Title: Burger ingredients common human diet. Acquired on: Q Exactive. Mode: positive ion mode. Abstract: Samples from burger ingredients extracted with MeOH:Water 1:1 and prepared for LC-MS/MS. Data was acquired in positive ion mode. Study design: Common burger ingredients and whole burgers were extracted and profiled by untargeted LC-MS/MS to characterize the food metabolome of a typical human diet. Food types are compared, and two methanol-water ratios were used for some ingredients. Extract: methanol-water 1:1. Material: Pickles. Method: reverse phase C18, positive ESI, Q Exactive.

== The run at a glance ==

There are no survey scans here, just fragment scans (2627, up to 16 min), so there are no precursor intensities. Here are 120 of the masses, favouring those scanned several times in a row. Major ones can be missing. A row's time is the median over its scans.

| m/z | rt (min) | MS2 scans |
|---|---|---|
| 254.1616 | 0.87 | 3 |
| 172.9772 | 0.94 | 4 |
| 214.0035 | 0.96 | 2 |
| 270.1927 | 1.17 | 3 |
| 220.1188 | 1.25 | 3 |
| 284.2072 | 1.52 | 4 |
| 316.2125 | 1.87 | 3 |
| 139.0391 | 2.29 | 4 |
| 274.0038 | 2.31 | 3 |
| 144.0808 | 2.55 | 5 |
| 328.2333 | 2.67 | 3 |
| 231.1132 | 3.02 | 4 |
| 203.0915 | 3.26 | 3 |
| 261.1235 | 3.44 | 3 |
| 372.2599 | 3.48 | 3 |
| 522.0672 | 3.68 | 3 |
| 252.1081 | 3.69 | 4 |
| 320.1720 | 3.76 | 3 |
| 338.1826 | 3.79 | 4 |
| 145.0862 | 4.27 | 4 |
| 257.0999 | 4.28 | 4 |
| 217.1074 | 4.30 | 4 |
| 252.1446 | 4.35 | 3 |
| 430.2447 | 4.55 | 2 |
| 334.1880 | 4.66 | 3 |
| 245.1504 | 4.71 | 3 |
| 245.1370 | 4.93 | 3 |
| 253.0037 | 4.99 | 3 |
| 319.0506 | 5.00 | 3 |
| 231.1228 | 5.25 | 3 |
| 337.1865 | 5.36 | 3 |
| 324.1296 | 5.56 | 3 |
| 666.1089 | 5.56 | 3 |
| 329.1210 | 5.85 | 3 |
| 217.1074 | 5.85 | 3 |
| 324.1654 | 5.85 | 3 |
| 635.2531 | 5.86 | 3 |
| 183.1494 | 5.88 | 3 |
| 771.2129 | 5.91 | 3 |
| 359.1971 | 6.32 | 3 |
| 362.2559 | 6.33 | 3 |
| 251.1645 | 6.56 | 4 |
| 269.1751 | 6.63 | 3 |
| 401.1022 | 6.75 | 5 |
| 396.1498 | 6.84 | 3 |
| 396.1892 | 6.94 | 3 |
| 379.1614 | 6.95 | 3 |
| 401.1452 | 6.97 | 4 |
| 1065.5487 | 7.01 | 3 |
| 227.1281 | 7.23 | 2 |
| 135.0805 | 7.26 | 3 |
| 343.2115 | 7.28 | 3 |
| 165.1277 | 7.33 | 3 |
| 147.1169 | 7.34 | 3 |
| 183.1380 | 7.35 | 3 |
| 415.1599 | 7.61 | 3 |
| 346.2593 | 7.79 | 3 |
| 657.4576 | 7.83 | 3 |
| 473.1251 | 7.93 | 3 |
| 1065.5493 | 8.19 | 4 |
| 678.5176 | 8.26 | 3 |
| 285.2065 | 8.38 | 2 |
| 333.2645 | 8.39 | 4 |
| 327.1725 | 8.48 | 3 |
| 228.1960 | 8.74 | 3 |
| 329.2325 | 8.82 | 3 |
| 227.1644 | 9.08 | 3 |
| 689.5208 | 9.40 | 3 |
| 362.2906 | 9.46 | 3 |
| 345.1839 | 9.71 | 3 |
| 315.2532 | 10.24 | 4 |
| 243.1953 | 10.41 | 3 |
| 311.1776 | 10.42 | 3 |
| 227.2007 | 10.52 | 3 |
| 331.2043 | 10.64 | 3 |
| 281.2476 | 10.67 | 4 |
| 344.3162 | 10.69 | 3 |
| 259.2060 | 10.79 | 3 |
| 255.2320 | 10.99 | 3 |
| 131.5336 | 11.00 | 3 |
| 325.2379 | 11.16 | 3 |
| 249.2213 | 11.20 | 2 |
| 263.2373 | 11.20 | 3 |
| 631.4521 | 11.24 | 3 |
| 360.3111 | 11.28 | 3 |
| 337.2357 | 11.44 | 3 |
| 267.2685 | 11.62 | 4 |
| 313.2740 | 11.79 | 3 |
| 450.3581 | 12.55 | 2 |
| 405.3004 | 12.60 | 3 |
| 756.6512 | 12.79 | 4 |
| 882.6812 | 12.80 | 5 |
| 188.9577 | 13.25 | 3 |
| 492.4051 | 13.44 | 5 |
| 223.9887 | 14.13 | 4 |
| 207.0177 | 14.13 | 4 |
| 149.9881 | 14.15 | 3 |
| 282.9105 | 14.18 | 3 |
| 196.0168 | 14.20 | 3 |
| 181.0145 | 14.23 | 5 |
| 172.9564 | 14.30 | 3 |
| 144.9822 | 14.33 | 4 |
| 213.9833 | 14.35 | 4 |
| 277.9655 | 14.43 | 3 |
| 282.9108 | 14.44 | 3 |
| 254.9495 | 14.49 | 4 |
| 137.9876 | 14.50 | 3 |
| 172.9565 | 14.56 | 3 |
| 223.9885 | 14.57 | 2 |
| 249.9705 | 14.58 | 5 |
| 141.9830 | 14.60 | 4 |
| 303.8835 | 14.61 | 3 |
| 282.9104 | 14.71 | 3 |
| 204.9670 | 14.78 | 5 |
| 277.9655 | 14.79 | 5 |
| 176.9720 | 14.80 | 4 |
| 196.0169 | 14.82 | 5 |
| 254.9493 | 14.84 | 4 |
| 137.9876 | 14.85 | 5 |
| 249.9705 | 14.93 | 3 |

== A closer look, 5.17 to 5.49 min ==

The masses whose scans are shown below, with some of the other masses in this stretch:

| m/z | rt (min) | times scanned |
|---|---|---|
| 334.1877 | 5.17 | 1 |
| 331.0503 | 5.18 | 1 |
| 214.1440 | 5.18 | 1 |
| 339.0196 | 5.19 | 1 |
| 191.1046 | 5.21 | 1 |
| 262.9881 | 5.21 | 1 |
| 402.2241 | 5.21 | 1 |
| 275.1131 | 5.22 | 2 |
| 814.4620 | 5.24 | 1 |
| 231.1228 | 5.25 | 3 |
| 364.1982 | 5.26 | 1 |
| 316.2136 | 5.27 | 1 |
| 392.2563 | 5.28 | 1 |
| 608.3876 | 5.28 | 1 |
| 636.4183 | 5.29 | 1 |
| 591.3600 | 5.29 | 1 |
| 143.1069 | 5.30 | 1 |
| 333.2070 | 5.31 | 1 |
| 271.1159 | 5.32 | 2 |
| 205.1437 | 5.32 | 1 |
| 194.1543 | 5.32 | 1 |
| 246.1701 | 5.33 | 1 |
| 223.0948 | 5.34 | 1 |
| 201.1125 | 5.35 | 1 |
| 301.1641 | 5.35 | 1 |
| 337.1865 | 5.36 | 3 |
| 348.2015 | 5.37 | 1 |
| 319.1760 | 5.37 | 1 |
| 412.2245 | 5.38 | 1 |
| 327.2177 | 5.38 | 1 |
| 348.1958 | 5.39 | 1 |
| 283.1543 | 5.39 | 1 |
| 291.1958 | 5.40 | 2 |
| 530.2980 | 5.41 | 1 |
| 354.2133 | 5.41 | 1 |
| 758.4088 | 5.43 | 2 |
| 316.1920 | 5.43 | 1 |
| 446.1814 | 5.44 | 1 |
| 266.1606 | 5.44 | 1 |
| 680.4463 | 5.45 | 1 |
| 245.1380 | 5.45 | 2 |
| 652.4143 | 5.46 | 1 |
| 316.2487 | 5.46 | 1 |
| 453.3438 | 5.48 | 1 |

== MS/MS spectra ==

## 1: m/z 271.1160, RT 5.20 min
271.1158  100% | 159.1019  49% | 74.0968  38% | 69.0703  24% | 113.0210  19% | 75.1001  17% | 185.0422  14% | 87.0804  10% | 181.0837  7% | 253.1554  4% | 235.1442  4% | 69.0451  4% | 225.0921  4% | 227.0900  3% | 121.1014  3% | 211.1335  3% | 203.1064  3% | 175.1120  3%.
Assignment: C11H20NaO6+; most likely C11H20O6 as [M+Na]+. No structure assigned. (p = 0.96).
Peak assignments:
- 69.0703: C5H9+
- 87.0804: C5H11O+
- 113.0210: C3H6NaO3+
- 159.1019: C8H15O3+
- 181.0837: C8H14NaO3+ loss of C3H6O3
- 185.0422: C6H10NaO5+ loss of C5H10O
- 227.0900: C9H16NaO5+ loss of C2H4O
- 271.1158: precursor
Candidates for C11H20O6 [M+Na]+, with the chance of each:
- CC(O)C(=O)OCC(C)(C)COC(=O)C(C)O (in silico), p=16%
- 5-(2-hydroxypropanoyloxy)pentyl 2-hydroxypropanoate, CC(O)C(=O)OCCCCCOC(=O)C(C)O, p=9%
- not listed, p=75%

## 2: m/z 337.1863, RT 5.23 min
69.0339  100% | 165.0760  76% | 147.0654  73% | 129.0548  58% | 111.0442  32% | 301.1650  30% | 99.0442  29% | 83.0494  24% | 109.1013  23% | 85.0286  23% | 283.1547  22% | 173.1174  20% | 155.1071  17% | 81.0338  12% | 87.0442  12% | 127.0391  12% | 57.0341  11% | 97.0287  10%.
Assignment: Tentative composition C15H29O8+. (p = 0.58).
Peak assignments:
- 57.0341: C3H5O+
- 69.0339: C4H5O+
- 81.0338: C5H5O+
- 83.0494: C5H7O+
- 85.0286: C4H5O2+
- 87.0442: C4H7O2+
- 97.0287: C5H5O2+
- 99.0442: C5H7O2+
- 109.1013: C8H13+
- 111.0442: C6H7O2+
- 127.0391: C6H7O3+
- 129.0548: C6H9O3+
- 147.0654: C6H11O4+
- 155.1071: C9H15O2+
- 165.0760: C6H13O5+
- 173.1174: C9H17O3+
- 283.1547: C15H23O5+ loss of 3 H2O
- 301.1650: C15H25O6+ loss of 2 H2O

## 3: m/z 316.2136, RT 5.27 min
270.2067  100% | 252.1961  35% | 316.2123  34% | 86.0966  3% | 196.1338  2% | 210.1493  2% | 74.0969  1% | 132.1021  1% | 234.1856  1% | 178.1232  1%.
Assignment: C16H30NO5+; most likely C16H29NO5 as [M+H]+. No structure assigned. (p = 0.92).
Peak assignments:
- 252.1961: C15H26NO2+ loss of CH2O2 + H2O
- 270.2067: C15H28NO3+ loss of CH2O2
- 316.2123: precursor

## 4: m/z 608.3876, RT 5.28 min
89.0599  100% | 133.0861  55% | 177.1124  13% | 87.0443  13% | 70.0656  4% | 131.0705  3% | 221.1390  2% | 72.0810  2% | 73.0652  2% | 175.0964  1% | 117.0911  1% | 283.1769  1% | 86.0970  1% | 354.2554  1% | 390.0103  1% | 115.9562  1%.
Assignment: [M+NH4]+ of C26H54O14. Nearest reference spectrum HO-PEG13-OH, OCCOCCOCCOCCOCCOCCOCCOCCOCCOCCOCCOCCOCCO; the fit is partial, so an isomer is as likely.
Peak assignments:
- 73.0652: C4H9O+
- 87.0443: C4H7O2+
- 89.0599: C4H9O2+
- 117.0911: C6H13O2+
- 177.1124: C8H17O4+
- 221.1390: C10H21O5+

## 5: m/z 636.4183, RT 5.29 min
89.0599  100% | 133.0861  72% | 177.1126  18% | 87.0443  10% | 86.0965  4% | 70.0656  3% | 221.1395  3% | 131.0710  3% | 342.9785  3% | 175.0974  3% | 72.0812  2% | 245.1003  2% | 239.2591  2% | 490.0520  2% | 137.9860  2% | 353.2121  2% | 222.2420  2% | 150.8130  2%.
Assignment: C28H62NO14+; most likely C28H58O14 as [M+NH4]+. No structure assigned. (p = 0.93).
Peak assignments:
- 87.0443: C4H7O2+
- 89.0599: C4H9O2+
- 177.1126: C8H17O4+
Candidates for C28H58O14 [M+NH4]+, with the chance of each:
- CCOCCOCCOCCOCCOCCOCCOCCOCCOCCOCCOCCOCCOCCO, p=19%
- OCCOCCOCCOCCOCCOCCOCCCCOCCOCCOCCOCCOCCOCCO (in silico), p=13%
- not listed, p=68%

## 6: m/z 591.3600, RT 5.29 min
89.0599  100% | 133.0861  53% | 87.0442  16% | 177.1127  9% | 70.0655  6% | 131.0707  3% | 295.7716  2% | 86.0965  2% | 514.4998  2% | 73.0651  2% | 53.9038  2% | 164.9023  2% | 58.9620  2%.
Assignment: Elutes with scan 4, and the two masses fit one molecule, C26H54O14, as [M+NH4]+ there and [M+H]+ here. Level 3: C26H54O14 | [M+H]+ | HO-PEG13-OH or isomer | OCCOCCOCCOCCOCCOCCOCCOCCOCCOCCOCCOCCOCCO.
Peak assignments:
- 87.0442: C4H7O2+
- 89.0599: C4H9O2+
- 131.0707: C6H11O3+
- 177.1127: C8H17O4+

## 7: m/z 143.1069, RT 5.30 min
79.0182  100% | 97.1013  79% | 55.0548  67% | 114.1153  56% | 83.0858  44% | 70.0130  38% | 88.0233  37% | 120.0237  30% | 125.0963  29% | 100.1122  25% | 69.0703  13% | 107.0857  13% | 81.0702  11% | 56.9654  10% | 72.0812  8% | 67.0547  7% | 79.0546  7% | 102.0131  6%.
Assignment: C8H15O2+; most likely C8H14O2 as [M+H]+. No structure assigned. Some main peaks are unassigned, so the spectrum may be mixed.

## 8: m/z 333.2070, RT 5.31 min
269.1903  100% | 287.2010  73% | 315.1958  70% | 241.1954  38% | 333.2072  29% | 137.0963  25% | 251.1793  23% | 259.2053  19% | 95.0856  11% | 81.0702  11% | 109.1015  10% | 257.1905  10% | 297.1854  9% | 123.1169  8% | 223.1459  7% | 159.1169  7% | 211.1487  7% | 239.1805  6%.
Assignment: C20H29O4+; most likely C20H28O4 as [M+H]+. No structure assigned. (p = 0.71).
Peak assignments:
- 81.0702: C6H9+
- 95.0856: C7H11+
- 109.1015: C8H13+
- 123.1169: C9H15+
- 137.0963: C9H13O+
- 159.1169: C12H15+
- 211.1487: C16H19+
- 239.1805: C18H23+ loss of C2H6O4
- 241.1954: C18H25+ loss of C2H4O4
- 251.1793: C19H23+
- 257.1905: C18H25O+ loss of C2H4O3
- 259.2053: C18H27O+ loss of C2H2O3
- 269.1903: C19H25O+ loss of CH2O2 + H2O
- 287.2010: C19H27O2+ loss of CH2O2
- 297.1854: C20H25O2+ loss of 2 H2O
- 315.1958: C20H27O3+ loss of H2O
- 333.2072: precursor

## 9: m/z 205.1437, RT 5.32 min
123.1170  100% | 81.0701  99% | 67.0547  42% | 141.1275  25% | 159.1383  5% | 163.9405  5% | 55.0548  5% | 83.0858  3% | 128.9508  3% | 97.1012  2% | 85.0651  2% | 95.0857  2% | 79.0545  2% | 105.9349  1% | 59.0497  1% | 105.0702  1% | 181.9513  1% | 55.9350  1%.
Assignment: C10H21O4+; most likely C10H20O4 as [M+H]+. No structure assigned. (p = 0.98).
Peak assignments:
- 55.0548: C4H7+
- 67.0547: C5H7+
- 81.0701: C6H9+
- 123.1170: C9H15+
- 141.1275: C9H17O+ loss of CH2O2 + H2O
- 159.1383: C9H19O2+ loss of CH2O2
Candidates for C10H20O4 [M+H]+, with the chance of each:
- 2,10-dihydroxydecanoic acid, O=C(O)C(O)CCCCCCCCO, p=15%
- not listed, p=85%

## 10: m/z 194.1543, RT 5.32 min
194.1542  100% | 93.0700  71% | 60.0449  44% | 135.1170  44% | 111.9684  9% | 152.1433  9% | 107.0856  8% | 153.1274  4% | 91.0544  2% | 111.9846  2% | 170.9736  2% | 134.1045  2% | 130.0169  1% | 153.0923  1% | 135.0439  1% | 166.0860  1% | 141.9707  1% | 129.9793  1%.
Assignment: Ion formula C12H20NO+; adduct and structure open. (p = 0.99).
Peak assignments:
- 60.0449: C2H6NO+
- 93.0700: C7H9+
- 107.0856: C8H11+ loss of C4H9NO
- 152.1433: C10H18N+ loss of C2H2O
- 153.1274: C10H17O+ loss of C2H3N
- 194.1542: precursor

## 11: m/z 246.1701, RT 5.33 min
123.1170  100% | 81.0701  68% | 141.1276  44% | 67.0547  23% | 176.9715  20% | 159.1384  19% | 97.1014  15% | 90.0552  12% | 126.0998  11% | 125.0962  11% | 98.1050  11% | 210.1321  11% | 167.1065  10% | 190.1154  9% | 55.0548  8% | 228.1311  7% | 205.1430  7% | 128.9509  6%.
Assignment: Ion formula C12H24NO4+; adduct and structure open. (p = 0.97).
Peak assignments:
- 55.0548: C4H7+
- 67.0547: C5H7+
- 81.0701: C6H9+
- 97.1014: C7H13+
- 123.1170: C9H15+
- 125.0962: C8H13O+
- 141.1276: C9H17O+
- 159.1384: C9H19O2+ loss of C3H5NO2
- 167.1065: C10H15O2+
- 205.1430: C10H21O4+ loss of C2H3N

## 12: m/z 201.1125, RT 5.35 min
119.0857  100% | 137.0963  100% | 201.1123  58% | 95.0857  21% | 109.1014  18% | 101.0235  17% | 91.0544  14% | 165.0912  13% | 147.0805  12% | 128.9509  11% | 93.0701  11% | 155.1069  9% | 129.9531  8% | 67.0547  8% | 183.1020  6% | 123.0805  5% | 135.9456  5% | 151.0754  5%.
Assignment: C10H17O4+; most likely C10H16O4 as [M+H]+. No structure assigned. (p = 0.83).
Peak assignments:
- 67.0547: C5H7+
- 91.0544: C7H7+
- 93.0701: C7H9+
- 95.0857: C7H11+
- 101.0235: C4H5O3+
- 109.1014: C8H13+ loss of C2H4O4
- 119.0857: C9H11+
- 123.0805: C8H11O+ loss of C2H6O3
- 137.0963: C9H13O+ loss of CH2O2 + H2O
- 147.0805: C10H11O+ loss of 3 H2O
- 151.0754: C9H11O2+
- 155.1069: C9H15O2+ loss of CH2O2
- 165.0912: C10H13O2+ loss of 2 H2O
- 183.1020: C10H15O3+ loss of H2O
- 201.1123: precursor

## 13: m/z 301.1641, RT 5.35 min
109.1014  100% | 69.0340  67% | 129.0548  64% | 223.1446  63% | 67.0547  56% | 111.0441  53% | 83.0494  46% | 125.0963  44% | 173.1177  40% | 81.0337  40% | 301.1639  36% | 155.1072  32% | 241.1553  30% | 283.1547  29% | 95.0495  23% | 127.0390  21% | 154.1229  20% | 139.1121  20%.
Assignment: Ion formula C15H25O6+; adduct and structure open. (p = 0.97).
Peak assignments:
- 67.0547: C5H7+
- 69.0340: C4H5O+
- 81.0337: C5H5O+
- 83.0494: C5H7O+
- 95.0495: C6H7O+
- 109.1014: C8H13+
- 111.0441: C6H7O2+
- 125.0963: C8H13O+
- 127.0390: C6H7O3+
- 129.0548: C6H9O3+
- 139.1121: C9H15O+
- 155.1072: C9H15O2+
- 173.1177: C9H17O3+
- 283.1547: C15H23O5+ loss of H2O
- 301.1639: precursor

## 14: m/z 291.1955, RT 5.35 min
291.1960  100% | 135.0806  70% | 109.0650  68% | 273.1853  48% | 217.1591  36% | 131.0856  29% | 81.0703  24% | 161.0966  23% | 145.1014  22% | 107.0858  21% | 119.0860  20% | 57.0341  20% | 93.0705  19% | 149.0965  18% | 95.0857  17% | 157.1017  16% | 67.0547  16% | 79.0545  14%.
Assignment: Mass differences fit H2O to 273.1853. Fragments with one fitting formula: 157.1017 C12H13+, 149.0965 C10H13O+, 145.1014 C11H13+, 135.0806 C9H11O+, 131.0856 C10H11+, 119.0860 C9H11+, 109.0650 C7H9O+, 107.0858 C8H11+, 95.0857 C7H11+, 93.0705 C7H9+, 81.0703 C6H9+, 79.0545 C6H7+, 67.0547 C5H7+, 57.0341 C3H5O+.

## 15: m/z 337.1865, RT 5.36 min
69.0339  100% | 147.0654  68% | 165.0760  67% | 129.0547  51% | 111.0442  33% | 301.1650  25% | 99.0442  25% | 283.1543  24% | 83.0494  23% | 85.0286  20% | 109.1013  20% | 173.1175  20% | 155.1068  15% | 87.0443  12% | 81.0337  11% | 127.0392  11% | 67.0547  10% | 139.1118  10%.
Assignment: Tentative composition C15H29O8+. (p = 0.58).
Peak assignments:
- 67.0547: C5H7+
- 69.0339: C4H5O+
- 81.0337: C5H5O+
- 83.0494: C5H7O+
- 85.0286: C4H5O2+
- 87.0443: C4H7O2+
- 99.0442: C5H7O2+
- 109.1013: C8H13+
- 111.0442: C6H7O2+
- 127.0392: C6H7O3+
- 129.0547: C6H9O3+
- 139.1118: C9H15O+
- 147.0654: C6H11O4+
- 155.1068: C9H15O2+
- 165.0760: C6H13O5+
- 173.1175: C9H17O3+
- 283.1543: C15H23O5+ loss of 3 H2O
- 301.1650: C15H25O6+ loss of 2 H2O

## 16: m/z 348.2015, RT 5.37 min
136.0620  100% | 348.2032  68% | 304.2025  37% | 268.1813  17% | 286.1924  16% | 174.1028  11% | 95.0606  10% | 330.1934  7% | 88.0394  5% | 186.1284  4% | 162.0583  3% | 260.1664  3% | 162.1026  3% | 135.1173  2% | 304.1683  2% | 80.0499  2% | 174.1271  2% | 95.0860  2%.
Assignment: Fragments with one fitting formula: 174.1028 C10H12N3+, 136.0620 C5H6N5+, 95.0606 C5H7N2+.

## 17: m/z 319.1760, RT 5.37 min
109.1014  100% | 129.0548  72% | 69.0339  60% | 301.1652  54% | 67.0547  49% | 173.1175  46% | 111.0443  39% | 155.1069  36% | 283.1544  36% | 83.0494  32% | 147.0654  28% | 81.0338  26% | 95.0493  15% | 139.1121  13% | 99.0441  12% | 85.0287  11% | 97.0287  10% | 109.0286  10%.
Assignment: Ion formula C15H27O7+; adduct and structure open. (p = 0.99).
Peak assignments:
- 67.0547: C5H7+
- 69.0339: C4H5O+
- 81.0338: C5H5O+
- 83.0494: C5H7O+
- 85.0287: C4H5O2+
- 95.0493: C6H7O+
- 97.0287: C5H5O2+
- 99.0441: C5H7O2+
- 109.0286: C6H5O2+
- 109.1014: C8H13+
- 111.0443: C6H7O2+
- 129.0548: C6H9O3+
- 139.1121: C9H15O+
- 147.0654: C6H11O4+
- 155.1069: C9H15O2+
- 173.1175: C9H17O3+
- 283.1544: C15H23O5+ loss of 2 H2O
- 301.1652: C15H25O6+ loss of H2O

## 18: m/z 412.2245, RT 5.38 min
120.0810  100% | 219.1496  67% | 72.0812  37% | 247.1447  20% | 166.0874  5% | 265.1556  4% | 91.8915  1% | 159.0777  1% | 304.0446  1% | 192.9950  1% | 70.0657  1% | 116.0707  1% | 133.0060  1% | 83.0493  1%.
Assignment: C23H30N3O4+; most likely C23H29N3O4 as [M+H]+. No structure assigned. (p = 1.00).
Peak assignments:
- 72.0812: C4H10N+
- 120.0810: C8H10N+
- 166.0874: C9H12NO2+
- 219.1496: C13H19N2O+
- 247.1447: C14H19N2O2+

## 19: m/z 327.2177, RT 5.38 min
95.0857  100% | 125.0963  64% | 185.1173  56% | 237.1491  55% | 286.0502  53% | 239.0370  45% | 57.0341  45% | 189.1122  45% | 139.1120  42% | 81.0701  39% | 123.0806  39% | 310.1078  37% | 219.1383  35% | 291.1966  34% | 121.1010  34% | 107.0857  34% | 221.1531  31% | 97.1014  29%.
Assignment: Mass differences fit 2 H2O to 291.1966. Fragments with one fitting formula: 139.1120 C9H15O+, 125.0963 C8H13O+, 123.0806 C8H11O+, 107.0857 C8H11+, 97.1014 C7H13+, 95.0857 C7H11+, 81.0701 C6H9+, 57.0341 C3H5O+. Ranked ion formulas (unconfirmed): C18H31O5+, score 0.35.

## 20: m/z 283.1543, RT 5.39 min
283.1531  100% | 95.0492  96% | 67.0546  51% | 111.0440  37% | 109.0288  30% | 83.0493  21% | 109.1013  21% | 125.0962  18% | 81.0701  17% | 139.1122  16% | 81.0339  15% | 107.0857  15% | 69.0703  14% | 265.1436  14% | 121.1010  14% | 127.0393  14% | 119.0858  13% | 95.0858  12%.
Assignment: Ion formula C15H23O5+; adduct and structure open. (p = 0.98).
Peak assignments:
- 67.0546: C5H7+
- 69.0703: C5H9+
- 81.0339: C5H5O+
- 81.0701: C6H9+
- 83.0493: C5H7O+
- 95.0492: C6H7O+
- 95.0858: C7H11+
- 107.0857: C8H11+
- 109.0288: C6H5O2+
- 109.1013: C8H13+
- 111.0440: C6H7O2+
- 119.0858: C9H11+
- 125.0962: C8H13O+
- 127.0393: C6H7O3+
- 139.1122: C9H15O+
- 265.1436: C15H21O4+ loss of H2O
- 283.1531: precursor

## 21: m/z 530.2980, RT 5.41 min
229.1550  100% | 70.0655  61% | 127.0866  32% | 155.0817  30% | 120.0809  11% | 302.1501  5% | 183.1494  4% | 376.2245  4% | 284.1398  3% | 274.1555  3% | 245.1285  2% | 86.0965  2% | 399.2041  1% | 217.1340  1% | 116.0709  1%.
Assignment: C27H40N5O6+; most likely C27H39N5O6 as [M+H]+. No structure assigned. (p = 0.99). Likely class: Polypeptides.
Peak assignments:
- 70.0655: C4H8N+
- 120.0809: C8H10N+
- 127.0866: C6H11N2O+
- 155.0817: C7H11N2O2+
- 183.1494: C10H19N2O+
- 229.1550: C11H21N2O3+
- 302.1501: C16H20N3O3+
Candidates for C27H39N5O6 [M+H]+, with the chance of each:
- CCC(C)C(NC(=O)C1CCCN1C(=O)C(Cc1ccccc1)NC(=O)C1CCCN1C(=O)CN)C(=O)O, p=49%
- CC(C)CC(NC(=O)C1CCCN1C(=O)C(Cc1ccccc1)NC(=O)C1CCCN1C(=O)CN)C(=O)O, p=21%
- not listed, p=30%

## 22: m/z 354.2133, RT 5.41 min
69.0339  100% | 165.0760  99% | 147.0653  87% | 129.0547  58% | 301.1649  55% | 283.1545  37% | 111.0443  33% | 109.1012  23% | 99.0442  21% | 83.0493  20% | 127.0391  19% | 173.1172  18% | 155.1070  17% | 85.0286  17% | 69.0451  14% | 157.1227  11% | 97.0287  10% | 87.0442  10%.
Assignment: Ranked ion formulas (unconfirmed): C15H32NO8+, score 0.69. Assuming C15H32NO8+: assigned product ions: 301.1649 C15H25O6+, 283.1545 C15H23O5+, 173.1172 C9H17O3+, 165.0760 C6H13O5+, 157.1227 C9H17O2+, 155.1070 C9H15O2+, 147.0653 C6H11O4+, 129.0547 C6H9O3+, 127.0391 C6H7O3+, 111.0443 C6H7O2+, 109.1012 C8H13+, 99.0442 C5H7O2+, 97.0287 C5H5O2+, 87.0442 C4H7O2+, 85.0286 C4H5O2+, 83.0493 C5H7O+, 69.0339 C4H5O+.

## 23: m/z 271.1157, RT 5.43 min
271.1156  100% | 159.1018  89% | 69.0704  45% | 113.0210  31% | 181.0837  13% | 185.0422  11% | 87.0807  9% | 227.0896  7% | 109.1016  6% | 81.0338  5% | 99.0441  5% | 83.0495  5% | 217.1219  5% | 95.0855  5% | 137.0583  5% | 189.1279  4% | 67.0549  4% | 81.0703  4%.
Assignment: C11H20NaO6+; most likely C11H20O6 as [M+Na]+. No structure assigned. (p = 0.94).
Peak assignments:
- 67.0549: C5H7+
- 69.0704: C5H9+
- 81.0338: C5H5O+
- 81.0703: C6H9+
- 83.0495: C5H7O+
- 87.0807: C5H11O+
- 95.0855: C7H11+
- 99.0441: C5H7O2+
- 109.1016: C8H13+
- 113.0210: C3H6NaO3+
- 137.0583: C6H10NaO2+
- 159.1018: C8H15O3+
- 181.0837: C8H14NaO3+ loss of C3H6O3
- 185.0422: C6H10NaO5+ loss of C5H10O
- 227.0896: C9H16NaO5+ loss of C2H4O
- 271.1156: precursor
Candidates for C11H20O6 [M+Na]+, with the chance of each:
- CC(O)C(=O)OCC(C)(C)COC(=O)C(C)O (in silico), p=16%
- 5-(2-hydroxypropanoyloxy)pentyl 2-hydroxypropanoate, CC(O)C(=O)OCCCCCOC(=O)C(C)O, p=9%
- not listed, p=75%

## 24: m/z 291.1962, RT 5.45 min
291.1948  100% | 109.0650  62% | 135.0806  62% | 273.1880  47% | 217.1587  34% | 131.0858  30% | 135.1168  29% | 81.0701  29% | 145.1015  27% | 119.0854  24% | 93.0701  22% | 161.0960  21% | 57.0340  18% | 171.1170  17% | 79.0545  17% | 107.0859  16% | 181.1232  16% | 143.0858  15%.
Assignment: Ion formula C18H27O3+; adduct and structure open. (p = 1.00).
Peak assignments:
- 57.0340: C3H5O+
- 79.0545: C6H7+
- 81.0701: C6H9+
- 93.0701: C7H9+
- 107.0859: C8H11+
- 109.0650: C7H9O+
- 119.0854: C9H11+
- 131.0858: C10H11+
- 135.0806: C9H11O+
- 143.0858: C11H11+
- 145.1015: C11H13+
- 161.0960: C11H13O+
- 171.1170: C13H15+
- 181.1232: C11H17O2+
- 217.1587: C15H21O+ loss of C3H6O2
- 291.1948: precursor

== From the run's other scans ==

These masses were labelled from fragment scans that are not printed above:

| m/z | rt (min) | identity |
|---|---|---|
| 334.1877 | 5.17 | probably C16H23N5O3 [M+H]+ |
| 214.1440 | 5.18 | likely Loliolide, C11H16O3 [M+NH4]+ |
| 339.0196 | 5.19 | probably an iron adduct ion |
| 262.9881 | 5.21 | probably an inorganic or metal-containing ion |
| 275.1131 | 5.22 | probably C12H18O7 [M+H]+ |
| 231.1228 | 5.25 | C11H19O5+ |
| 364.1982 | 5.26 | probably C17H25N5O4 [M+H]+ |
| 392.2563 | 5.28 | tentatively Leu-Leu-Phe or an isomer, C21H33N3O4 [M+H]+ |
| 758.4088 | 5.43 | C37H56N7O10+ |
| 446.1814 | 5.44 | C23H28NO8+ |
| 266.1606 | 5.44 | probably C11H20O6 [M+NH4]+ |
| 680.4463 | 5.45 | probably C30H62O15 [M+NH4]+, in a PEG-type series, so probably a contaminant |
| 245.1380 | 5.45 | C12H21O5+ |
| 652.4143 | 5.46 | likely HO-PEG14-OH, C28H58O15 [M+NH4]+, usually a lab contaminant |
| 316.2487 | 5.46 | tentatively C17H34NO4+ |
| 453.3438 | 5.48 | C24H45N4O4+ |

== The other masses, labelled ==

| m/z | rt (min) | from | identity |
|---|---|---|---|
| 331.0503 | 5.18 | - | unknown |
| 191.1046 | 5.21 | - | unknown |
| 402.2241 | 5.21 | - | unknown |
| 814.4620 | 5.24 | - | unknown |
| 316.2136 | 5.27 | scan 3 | probably C16H29NO5 [M+H]+ |
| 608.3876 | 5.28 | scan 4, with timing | probably [M+NH4]+ of the molecule that gives 591.3600 (tentatively HO-PEG13-OH or an isomer), usually a lab contaminant |
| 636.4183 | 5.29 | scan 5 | probably C28H58O14 [M+NH4]+, in a PEG-type series, so probably a contaminant |
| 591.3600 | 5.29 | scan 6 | tentatively HO-PEG13-OH or an isomer, C26H54O14 [M+H]+, usually a lab contaminant |
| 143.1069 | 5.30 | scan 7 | probably C8H14O2 [M+H]+ (the spectrum may be mixed) |
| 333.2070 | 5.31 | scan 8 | probably C20H28O4 [M+H]+ |
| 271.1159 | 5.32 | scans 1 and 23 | probably C11H20O6 [M+Na]+ |
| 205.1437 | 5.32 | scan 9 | probably C10H20O4 [M+H]+ |
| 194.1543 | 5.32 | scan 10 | C12H20NO+ |
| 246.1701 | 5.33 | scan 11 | C12H24NO4+ |
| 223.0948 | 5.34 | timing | probably [M+Na]+ of the molecule that gives 201.1125 (C10H16O4) |
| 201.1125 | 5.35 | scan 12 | probably C10H16O4 [M+H]+ |
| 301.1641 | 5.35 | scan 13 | C15H25O6+ |
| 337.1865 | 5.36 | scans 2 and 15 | tentatively C15H29O8+ |
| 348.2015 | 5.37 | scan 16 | unknown |
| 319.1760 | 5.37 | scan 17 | C15H27O7+ |
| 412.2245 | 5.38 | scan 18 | probably C23H29N3O4 [M+H]+ |
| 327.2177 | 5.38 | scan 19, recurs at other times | unknown (perhaps background, or a peak's tail) |
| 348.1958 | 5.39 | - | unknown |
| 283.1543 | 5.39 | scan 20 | C15H23O5+ |
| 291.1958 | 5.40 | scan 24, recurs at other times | C18H27O3+ (perhaps background, or a peak's tail) |
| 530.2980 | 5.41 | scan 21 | probably C27H39N5O6 [M+H]+ |
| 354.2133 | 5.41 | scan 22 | unknown |
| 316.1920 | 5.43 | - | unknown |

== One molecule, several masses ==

- At 5.29 min, 2 masses probably come from one molecule, tentatively HO-PEG13-OH or an isomer (C26H54O14), usually a lab contaminant: 591.3600 [M+H]+ and 608.3876 [M+NH4]+.
- At 5.35 min, 2 masses probably come from one molecule, C10H16O4: 201.1125 [M+H]+ and 223.0948 [M+Na]+.